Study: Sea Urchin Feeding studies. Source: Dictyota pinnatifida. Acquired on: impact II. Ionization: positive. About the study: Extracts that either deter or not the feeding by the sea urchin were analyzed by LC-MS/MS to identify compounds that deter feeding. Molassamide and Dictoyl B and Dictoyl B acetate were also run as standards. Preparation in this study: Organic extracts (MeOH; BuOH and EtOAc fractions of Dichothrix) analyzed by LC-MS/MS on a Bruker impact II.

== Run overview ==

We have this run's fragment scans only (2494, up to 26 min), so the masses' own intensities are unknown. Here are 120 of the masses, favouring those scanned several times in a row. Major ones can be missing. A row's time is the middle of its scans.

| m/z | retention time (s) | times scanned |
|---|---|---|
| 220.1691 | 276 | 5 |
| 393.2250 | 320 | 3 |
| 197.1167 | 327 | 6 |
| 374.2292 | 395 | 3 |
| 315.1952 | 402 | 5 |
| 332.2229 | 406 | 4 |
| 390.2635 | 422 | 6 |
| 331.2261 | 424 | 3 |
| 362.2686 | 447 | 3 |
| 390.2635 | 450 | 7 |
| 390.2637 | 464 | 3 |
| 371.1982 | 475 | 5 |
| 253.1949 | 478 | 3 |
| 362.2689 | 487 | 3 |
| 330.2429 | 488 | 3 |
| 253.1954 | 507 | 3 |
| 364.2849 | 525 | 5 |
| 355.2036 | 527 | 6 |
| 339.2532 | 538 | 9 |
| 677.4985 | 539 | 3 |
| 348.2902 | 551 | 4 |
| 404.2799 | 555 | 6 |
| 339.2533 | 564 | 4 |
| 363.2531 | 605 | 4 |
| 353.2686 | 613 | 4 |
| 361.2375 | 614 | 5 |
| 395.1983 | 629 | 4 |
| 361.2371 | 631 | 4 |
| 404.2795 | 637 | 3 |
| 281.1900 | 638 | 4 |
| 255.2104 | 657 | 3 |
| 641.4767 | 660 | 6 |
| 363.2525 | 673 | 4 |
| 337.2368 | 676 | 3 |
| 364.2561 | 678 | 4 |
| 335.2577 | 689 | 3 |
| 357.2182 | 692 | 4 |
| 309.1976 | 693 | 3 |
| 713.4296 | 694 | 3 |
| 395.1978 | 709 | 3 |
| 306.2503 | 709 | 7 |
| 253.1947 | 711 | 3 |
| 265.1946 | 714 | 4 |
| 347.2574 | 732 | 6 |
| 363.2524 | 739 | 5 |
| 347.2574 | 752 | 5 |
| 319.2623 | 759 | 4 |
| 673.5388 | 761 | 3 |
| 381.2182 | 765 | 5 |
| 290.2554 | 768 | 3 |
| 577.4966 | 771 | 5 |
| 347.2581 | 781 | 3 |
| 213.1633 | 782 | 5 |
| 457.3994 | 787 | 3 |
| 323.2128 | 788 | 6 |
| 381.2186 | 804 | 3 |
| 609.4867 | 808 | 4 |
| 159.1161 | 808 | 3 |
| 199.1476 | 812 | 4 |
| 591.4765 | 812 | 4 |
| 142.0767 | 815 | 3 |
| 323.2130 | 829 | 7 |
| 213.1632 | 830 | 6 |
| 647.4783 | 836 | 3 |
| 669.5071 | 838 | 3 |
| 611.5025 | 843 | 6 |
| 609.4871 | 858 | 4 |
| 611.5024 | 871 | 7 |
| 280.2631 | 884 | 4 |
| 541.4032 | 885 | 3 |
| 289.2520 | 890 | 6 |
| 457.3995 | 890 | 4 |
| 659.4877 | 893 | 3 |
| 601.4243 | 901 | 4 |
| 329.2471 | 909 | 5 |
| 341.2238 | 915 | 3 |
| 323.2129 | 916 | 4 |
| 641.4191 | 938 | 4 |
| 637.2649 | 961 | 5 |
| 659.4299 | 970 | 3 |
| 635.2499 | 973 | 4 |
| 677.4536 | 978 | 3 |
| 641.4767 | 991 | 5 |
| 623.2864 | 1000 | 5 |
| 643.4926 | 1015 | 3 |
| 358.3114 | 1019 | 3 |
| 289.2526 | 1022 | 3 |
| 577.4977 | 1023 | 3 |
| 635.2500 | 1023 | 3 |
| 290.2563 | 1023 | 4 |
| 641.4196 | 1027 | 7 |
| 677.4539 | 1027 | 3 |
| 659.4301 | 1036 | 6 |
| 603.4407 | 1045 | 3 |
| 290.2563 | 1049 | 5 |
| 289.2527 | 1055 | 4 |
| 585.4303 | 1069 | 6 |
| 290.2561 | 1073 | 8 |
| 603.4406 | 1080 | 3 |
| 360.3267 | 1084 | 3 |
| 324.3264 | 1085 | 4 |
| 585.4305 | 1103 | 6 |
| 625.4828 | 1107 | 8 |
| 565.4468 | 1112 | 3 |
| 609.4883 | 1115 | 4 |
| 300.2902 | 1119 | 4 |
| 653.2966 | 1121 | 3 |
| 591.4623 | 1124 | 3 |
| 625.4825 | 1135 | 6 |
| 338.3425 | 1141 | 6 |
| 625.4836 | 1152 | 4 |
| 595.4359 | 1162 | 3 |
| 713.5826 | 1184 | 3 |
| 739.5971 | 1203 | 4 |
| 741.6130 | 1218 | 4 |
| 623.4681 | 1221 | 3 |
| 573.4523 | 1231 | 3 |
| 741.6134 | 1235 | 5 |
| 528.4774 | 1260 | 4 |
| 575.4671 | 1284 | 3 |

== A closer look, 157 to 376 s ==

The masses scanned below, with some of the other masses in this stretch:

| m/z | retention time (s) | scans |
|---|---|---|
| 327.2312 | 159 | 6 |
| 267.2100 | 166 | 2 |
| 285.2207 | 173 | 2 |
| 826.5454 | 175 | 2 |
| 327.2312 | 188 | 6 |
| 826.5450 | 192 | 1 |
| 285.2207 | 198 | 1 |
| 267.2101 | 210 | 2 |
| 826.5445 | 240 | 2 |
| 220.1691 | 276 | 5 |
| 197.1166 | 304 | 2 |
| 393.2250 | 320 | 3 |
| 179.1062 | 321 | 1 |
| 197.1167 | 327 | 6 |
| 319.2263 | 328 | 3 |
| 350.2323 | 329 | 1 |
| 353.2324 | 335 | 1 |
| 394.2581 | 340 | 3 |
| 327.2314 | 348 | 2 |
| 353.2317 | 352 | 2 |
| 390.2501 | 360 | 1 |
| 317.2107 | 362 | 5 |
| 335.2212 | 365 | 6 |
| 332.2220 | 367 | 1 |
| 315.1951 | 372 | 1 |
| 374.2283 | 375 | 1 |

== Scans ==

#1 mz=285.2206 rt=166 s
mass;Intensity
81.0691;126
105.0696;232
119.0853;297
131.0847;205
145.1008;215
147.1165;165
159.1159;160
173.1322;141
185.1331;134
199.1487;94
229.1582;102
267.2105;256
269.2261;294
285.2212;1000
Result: The ion is C20H29O+. (p = 1.00).
Annotated peaks: 285.2212: precursor | 267.2105: C20H27+ | 229.1582: C16H21O+ | 119.0853: C9H11+ | 105.0696: C8H9+ | 81.0691: C6H9+

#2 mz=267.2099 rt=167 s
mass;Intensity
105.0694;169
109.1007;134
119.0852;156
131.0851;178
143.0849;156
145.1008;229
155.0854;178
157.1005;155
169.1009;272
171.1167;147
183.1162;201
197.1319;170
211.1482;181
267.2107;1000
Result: The ion is C20H27+. (p = 1.00).
Annotated peaks: 267.2107: precursor | 155.0854: C12H11+ | 119.0852: C9H11+ | 109.1007: C8H13+ | 105.0694: C8H9+

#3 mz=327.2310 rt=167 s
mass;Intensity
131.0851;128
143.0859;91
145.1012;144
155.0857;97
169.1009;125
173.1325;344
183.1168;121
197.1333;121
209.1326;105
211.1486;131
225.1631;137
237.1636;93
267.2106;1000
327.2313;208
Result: The ion is C22H31O2+. (p = 1.00).
Annotated peaks: 327.2313: precursor | 267.2106: C20H27+ | 237.1636: C18H21+ | 225.1631: C17H21+ | 209.1326: C16H17+ | 155.0857: C12H11+

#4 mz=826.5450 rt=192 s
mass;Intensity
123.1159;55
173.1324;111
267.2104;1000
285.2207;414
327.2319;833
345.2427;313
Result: Low-mass fragments fit 123.1159 C9H15+. Formula: undetermined. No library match.

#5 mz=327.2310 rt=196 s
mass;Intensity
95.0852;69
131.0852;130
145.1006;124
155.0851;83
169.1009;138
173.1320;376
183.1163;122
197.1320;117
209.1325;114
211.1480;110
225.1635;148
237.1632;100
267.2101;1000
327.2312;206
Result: The ion is C22H31O2+. (p = 1.00).
Annotated peaks: 327.2312: precursor | 267.2101: C20H27+ | 237.1632: C18H21+ | 225.1635: C17H21+ | 209.1325: C16H17+ | 155.0851: C12H11+ | 95.0852: C7H11+

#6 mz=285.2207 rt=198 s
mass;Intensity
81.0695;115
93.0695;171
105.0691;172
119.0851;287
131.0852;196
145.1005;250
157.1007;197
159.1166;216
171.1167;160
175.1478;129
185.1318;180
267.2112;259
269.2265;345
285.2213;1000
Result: The ion is C20H29O+. (p = 1.00).
Annotated peaks: 285.2213: precursor | 267.2112: C20H27+ | 175.1478: C13H19+ | 119.0851: C9H11+ | 105.0691: C8H9+ | 93.0695: C7H9+ | 81.0695: C6H9+

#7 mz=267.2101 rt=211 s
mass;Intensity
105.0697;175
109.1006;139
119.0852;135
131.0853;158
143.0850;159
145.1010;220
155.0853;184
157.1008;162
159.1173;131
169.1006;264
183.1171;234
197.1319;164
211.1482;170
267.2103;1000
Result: The ion is C20H27+. (p = 1.00).
Annotated peaks: 267.2103: precursor | 155.0853: C12H11+ | 119.0852: C9H11+ | 109.1006: C8H13+ | 105.0697: C8H9+

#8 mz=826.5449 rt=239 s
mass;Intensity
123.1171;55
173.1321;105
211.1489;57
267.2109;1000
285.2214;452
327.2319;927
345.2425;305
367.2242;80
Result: Low-mass fragments fit 123.1171 C9H15+. Formula: undetermined. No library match.

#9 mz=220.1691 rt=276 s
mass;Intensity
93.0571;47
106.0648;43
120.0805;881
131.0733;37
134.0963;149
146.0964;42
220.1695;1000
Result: C14H22NO+; most likely C14H21NO as [M+H]+. No structure assigned. (p = 0.98).
Annotated peaks: 220.1695: precursor | 146.0964: C10H12N+ | 134.0963: C9H12N+ | 120.0805: C8H10N+ | 106.0648: C7H8N+

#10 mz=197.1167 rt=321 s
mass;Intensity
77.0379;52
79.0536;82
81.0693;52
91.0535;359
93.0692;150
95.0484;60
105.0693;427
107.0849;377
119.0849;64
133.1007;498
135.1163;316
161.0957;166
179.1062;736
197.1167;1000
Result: C11H16O3, seen as [M+H]+. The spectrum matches Loliolide, CC1(C)CC(O)CC2(C)OC(=O)C=C12 (MSI level 2). (Organoheterocyclic compounds / Benzofurans).
Annotated peaks: 179.1062: C11H15O2+ | 161.0957: C11H13O+ | 135.1163: C10H15+ | 119.0849: C9H11+ | 107.0849: C8H11+ | 105.0693: C8H9+ | 95.0484: C6H7O+ | 93.0692: C7H9+ | 91.0535: C7H7+ | 81.0693: C6H9+ | 79.0536: C6H7+ | 77.0379: C6H5+

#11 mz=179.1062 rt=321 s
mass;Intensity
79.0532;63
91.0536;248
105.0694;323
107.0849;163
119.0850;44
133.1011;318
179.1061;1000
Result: The ion is C11H15O2+. (p = 1.00).
Annotated peaks: 179.1061: precursor | 119.0850: C9H11+ | 107.0849: C8H11+ | 105.0694: C8H9+ | 91.0536: C7H7+ | 79.0532: C6H7+

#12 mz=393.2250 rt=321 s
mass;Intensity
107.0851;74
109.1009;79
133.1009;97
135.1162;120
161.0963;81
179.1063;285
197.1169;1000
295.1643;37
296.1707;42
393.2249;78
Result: The ion is C22H33O6+. (p = 1.00).
Annotated peaks: 393.2249: precursor | 179.1063: C11H15O2+ | 161.0963: C11H13O+ | 135.1162: C10H15+ | 109.1009: C8H13+ | 107.0851: C8H11+

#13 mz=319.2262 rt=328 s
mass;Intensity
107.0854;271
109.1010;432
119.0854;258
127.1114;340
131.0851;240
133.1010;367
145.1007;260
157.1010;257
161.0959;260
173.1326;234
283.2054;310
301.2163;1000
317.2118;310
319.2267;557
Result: The ion is C20H31O3+. (p = 0.99).
Annotated peaks: 319.2267: precursor | 301.2163: C20H29O2+ | 283.2054: C20H27O+ | 161.0959: C11H13O+ | 119.0854: C9H11+ | 109.1010: C8H13+ | 107.0854: C8H11+

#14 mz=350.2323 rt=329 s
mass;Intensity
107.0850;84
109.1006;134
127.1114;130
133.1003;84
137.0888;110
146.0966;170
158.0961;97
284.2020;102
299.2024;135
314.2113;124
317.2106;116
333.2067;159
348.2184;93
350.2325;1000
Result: Ion formula probably C20H32NO4+. (p = 0.87).
Annotated peaks: 350.2325: precursor | 333.2067: C20H29O4+ | 314.2113: C20H28NO2+ | 158.0961: C11H12N+ | 146.0966: C10H12N+ | 109.1006: C8H13+ | 107.0850: C8H11+

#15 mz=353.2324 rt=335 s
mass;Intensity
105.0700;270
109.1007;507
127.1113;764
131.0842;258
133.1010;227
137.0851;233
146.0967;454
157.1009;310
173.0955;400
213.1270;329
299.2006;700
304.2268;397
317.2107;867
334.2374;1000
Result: Ion formula probably C20H33O5+. (p = 0.86).
Annotated peaks: 317.2107: C20H29O3+ | 299.2006: C20H27O2+ | 173.0955: C12H13O+ | 109.1007: C8H13+ | 105.0700: C8H9+

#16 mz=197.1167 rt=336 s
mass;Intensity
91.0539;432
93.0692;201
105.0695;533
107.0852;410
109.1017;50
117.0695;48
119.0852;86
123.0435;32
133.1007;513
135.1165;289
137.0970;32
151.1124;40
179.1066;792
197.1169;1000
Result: C11H16O3, [M+H]+: Loliolide or an isomer (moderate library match). CC1(C)CC(O)CC2(C)OC(=O)C=C12. (Benzofurans).
Annotated peaks: 179.1066: C11H15O2+ | 151.1124: C10H15O+ | 135.1165: C10H15+ | 123.0435: C7H7O2+ | 119.0852: C9H11+ | 109.1017: C8H13+ | 107.0852: C8H11+ | 105.0695: C8H9+ | 93.0692: C7H9+ | 91.0539: C7H7+

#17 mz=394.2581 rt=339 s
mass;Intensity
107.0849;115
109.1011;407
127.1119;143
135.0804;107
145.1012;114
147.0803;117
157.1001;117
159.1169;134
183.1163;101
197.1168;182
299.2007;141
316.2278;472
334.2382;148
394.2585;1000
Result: The ion is C22H36NO5+. (p = 0.98).
Annotated peaks: 394.2585: precursor | 334.2382: C20H32NO3+ | 316.2278: C20H30NO2+ | 299.2007: C20H27O2+ | 147.0803: C10H11O+ | 135.0804: C9H11O+ | 109.1011: C8H13+ | 107.0849: C8H11+

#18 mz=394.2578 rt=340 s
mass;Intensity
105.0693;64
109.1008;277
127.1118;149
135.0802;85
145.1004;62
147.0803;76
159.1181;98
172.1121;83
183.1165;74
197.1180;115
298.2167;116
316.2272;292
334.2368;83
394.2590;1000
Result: The ion is C22H36NO5+. (p = 0.98).
Annotated peaks: 394.2590: precursor | 334.2368: C20H32NO3+ | 316.2272: C20H30NO2+ | 298.2167: C20H28NO+ | 172.1121: C12H14N+ | 147.0803: C10H11O+ | 135.0802: C9H11O+ | 109.1008: C8H13+ | 105.0693: C8H9+

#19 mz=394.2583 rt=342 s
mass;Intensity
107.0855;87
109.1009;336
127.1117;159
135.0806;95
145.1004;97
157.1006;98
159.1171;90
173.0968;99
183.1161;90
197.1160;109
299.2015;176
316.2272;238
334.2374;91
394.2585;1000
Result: The ion is C22H36NO5+. (p = 0.98).
Annotated peaks: 394.2585: precursor | 334.2374: C20H32NO3+ | 316.2272: C20H30NO2+ | 135.0806: C9H11O+ | 109.1009: C8H13+ | 107.0855: C8H11+

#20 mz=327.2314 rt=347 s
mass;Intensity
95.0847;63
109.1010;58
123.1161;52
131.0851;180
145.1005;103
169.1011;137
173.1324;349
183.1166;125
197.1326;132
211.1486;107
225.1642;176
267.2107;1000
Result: The ion is C22H31O2+. (p = 1.00).
Annotated peaks: 267.2107: C20H27+ | 225.1642: C17H21+ | 123.1161: C9H15+ | 109.1010: C8H13+ | 95.0847: C7H11+

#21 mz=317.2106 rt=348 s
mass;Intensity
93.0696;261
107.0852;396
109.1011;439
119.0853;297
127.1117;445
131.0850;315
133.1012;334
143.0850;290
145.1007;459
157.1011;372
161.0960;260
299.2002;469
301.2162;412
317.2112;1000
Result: The ion is C20H29O3+. (p = 1.00).
Annotated peaks: 317.2112: precursor | 299.2002: C20H27O2+ | 161.0960: C11H13O+ | 119.0853: C9H11+ | 109.1011: C8H13+ | 107.0852: C8H11+ | 93.0696: C7H9+

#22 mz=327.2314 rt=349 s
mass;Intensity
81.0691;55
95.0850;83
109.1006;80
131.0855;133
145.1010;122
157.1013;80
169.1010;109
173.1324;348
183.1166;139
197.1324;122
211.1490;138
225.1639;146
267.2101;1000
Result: The ion is C22H31O2+. (p = 1.00).
Annotated peaks: 267.2101: C20H27+ | 225.1639: C17H21+ | 109.1006: C8H13+ | 95.0850: C7H11+ | 81.0691: C6H9+

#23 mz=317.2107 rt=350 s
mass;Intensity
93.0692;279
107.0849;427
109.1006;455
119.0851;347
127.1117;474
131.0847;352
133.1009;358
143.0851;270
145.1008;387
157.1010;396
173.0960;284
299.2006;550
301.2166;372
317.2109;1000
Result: The ion is C20H29O3+. (p = 0.99).
Annotated peaks: 317.2109: precursor | 299.2006: C20H27O2+ | 173.0960: C12H13O+ | 119.0851: C9H11+ | 109.1006: C8H13+ | 107.0849: C8H11+ | 93.0692: C7H9+

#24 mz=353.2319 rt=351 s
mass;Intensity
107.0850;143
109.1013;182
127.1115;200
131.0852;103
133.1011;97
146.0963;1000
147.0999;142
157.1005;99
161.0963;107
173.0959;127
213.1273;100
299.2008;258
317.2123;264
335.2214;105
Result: C20H33O5+; most likely C20H32O5 as [M+H]+. No structure assigned.

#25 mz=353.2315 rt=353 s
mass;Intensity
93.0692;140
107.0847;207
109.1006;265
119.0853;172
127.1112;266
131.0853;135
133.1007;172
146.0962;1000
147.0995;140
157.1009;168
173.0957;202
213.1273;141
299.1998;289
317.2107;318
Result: C20H33O5+; most likely C20H32O5 as [M+H]+. No structure assigned. (p = 0.85).
Annotated peaks: 317.2107: C20H29O3+ | 299.1998: C20H27O2+ | 173.0957: C12H13O+ | 119.0853: C9H11+ | 109.1006: C8H13+ | 107.0847: C8H11+ | 93.0692: C7H9+

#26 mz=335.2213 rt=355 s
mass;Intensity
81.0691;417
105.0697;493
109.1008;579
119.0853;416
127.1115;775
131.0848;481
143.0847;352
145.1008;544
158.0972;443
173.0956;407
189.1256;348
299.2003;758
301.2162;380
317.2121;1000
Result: The ion is C20H31O4+. (p = 1.00).
Annotated peaks: 299.2003: C20H27O2+ | 173.0956: C12H13O+ | 119.0853: C9H11+ | 109.1008: C8H13+ | 105.0697: C8H9+ | 81.0691: C6H9+

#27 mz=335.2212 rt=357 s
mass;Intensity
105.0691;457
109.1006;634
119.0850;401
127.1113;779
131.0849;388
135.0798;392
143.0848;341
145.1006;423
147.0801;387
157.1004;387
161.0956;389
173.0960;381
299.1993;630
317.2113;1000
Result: The ion is C20H31O4+. (p = 1.00).
Annotated peaks: 317.2113: C20H29O3+ | 299.1993: C20H27O2+ | 173.0960: C12H13O+ | 161.0956: C11H13O+ | 147.0801: C10H11O+ | 135.0798: C9H11O+ | 119.0850: C9H11+ | 109.1006: C8H13+ | 105.0691: C8H9+

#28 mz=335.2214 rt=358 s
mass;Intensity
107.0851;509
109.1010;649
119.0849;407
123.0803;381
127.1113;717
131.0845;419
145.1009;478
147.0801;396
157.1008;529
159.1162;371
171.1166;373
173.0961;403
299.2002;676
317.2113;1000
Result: The ion is C20H31O4+. (p = 1.00).
Annotated peaks: 317.2113: C20H29O3+ | 299.2002: C20H27O2+ | 173.0961: C12H13O+ | 147.0801: C10H11O+ | 123.0803: C8H11O+ | 119.0849: C9H11+ | 109.1010: C8H13+ | 107.0851: C8H11+

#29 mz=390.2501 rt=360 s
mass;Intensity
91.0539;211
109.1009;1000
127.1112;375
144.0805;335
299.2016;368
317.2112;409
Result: Low-mass fragments fit 144.0805 C10H10N+, 109.1009 C8H13+, 91.0539 C7H7+. Often a marker: 91.0539 (benzyl or tropylium); isomers are possible. Formula: undetermined. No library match.

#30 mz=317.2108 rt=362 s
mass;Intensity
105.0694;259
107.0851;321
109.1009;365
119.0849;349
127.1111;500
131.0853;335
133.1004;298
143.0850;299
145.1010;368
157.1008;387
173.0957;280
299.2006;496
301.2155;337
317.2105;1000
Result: The ion is C20H29O3+. (p = 0.99).
Annotated peaks: 317.2105: precursor | 299.2006: C20H27O2+ | 173.0957: C12H13O+ | 119.0849: C9H11+ | 109.1009: C8H13+ | 107.0851: C8H11+ | 105.0694: C8H9+

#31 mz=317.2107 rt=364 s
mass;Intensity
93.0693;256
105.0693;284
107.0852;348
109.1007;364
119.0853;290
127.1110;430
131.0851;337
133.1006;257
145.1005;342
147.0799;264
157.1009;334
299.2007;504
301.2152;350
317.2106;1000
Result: The ion is C20H29O3+. (p = 1.00).
Annotated peaks: 317.2106: precursor | 299.2007: C20H27O2+ | 147.0799: C10H11O+ | 119.0853: C9H11+ | 109.1007: C8H13+ | 107.0852: C8H11+ | 105.0693: C8H9+ | 93.0693: C7H9+

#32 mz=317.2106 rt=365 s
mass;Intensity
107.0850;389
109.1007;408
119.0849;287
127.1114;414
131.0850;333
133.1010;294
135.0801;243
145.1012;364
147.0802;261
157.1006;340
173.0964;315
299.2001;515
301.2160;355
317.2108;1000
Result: The ion is C20H29O3+. (p = 0.99).
Annotated peaks: 317.2108: precursor | 299.2001: C20H27O2+ | 173.0964: C12H13O+ | 147.0802: C10H11O+ | 135.0801: C9H11O+ | 119.0849: C9H11+ | 109.1007: C8H13+ | 107.0850: C8H11+

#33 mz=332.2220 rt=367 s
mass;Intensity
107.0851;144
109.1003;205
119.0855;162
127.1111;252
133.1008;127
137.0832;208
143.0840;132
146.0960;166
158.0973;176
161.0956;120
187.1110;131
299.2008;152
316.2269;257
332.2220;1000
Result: Formula candidates: C20H30NO3+ 0.74. The first would be C20H29NO3 as [M+H]+. Assuming C20H30NO3+: fragment formulas: 187.1110 C13H15O+, 161.0956 C11H13O+, 146.0960 C10H12N+, 119.0855 C9H11+, 109.1003 C8H13+, 107.0851 C8H11+. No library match.

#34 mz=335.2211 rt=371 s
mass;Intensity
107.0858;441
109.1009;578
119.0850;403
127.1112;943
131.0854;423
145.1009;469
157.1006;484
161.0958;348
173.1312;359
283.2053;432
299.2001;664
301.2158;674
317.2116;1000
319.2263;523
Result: The ion is C20H31O4+. (p = 1.00).
Annotated peaks: 317.2116: C20H29O3+ | 299.2001: C20H27O2+ | 161.0958: C11H13O+ | 119.0850: C9H11+ | 109.1009: C8H13+ | 107.0858: C8H11+

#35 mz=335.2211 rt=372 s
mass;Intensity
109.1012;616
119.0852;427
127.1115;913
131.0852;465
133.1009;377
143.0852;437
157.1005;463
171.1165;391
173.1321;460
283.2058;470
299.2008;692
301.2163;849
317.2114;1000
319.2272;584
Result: The ion is C20H31O4+. (p = 1.00).
Annotated peaks: 317.2114: C20H29O3+ | 299.2008: C20H27O2+ | 119.0852: C9H11+ | 109.1012: C8H13+

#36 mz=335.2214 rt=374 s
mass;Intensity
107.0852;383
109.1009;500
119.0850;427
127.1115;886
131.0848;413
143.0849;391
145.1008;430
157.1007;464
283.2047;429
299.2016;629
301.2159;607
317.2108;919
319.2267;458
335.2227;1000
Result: The ion is C20H31O4+. (p = 1.00).
Annotated peaks: 335.2227: precursor | 317.2108: C20H29O3+ | 119.0850: C9H11+ | 109.1009: C8H13+ | 107.0852: C8H11+

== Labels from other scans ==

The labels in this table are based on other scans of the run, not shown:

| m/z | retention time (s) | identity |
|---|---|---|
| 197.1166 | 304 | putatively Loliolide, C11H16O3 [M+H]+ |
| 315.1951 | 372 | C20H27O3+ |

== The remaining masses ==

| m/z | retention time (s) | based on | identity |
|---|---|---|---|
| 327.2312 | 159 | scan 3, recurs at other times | C22H31O2+ (perhaps background, or a peak's tail) |
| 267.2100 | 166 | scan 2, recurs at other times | C20H27+ (perhaps background, or a peak's tail) |
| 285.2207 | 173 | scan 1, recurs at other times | C20H29O+ (perhaps background, or a peak's tail) |
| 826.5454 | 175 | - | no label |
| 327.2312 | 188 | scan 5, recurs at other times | C22H31O2+ (perhaps background, or a peak's tail) |
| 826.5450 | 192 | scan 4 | no label |
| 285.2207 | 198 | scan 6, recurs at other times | C20H29O+ (perhaps background, or a peak's tail) |
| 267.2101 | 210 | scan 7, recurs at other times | C20H27+ (perhaps background, or a peak's tail) |
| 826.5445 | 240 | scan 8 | no label |
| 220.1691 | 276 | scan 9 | probably C14H21NO [M+H]+ |
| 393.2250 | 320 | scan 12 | C22H33O6+ |
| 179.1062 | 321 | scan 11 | C11H15O2+ |
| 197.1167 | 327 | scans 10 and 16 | putatively Loliolide, C11H16O3 [M+H]+ |
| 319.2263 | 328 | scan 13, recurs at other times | C20H31O3+ (perhaps background, or a peak's tail) |
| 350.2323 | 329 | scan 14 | tentatively C20H32NO4+ |
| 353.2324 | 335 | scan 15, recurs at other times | tentatively C20H33O5+ (perhaps background, or a peak's tail) |
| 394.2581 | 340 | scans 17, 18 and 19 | C22H36NO5+ |
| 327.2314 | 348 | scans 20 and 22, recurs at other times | C22H31O2+ (perhaps background, or a peak's tail) |
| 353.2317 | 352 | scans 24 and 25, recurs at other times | probably C20H32O5 [M+H]+ (perhaps background, or a peak's tail) |
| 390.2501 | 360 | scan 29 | no label |
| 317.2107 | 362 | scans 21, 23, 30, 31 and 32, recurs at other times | C20H29O3+ (perhaps background, or a peak's tail) |
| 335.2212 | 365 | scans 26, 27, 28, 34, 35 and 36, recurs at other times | C20H31O4+ (perhaps background, or a peak's tail) |
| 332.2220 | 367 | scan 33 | no label |
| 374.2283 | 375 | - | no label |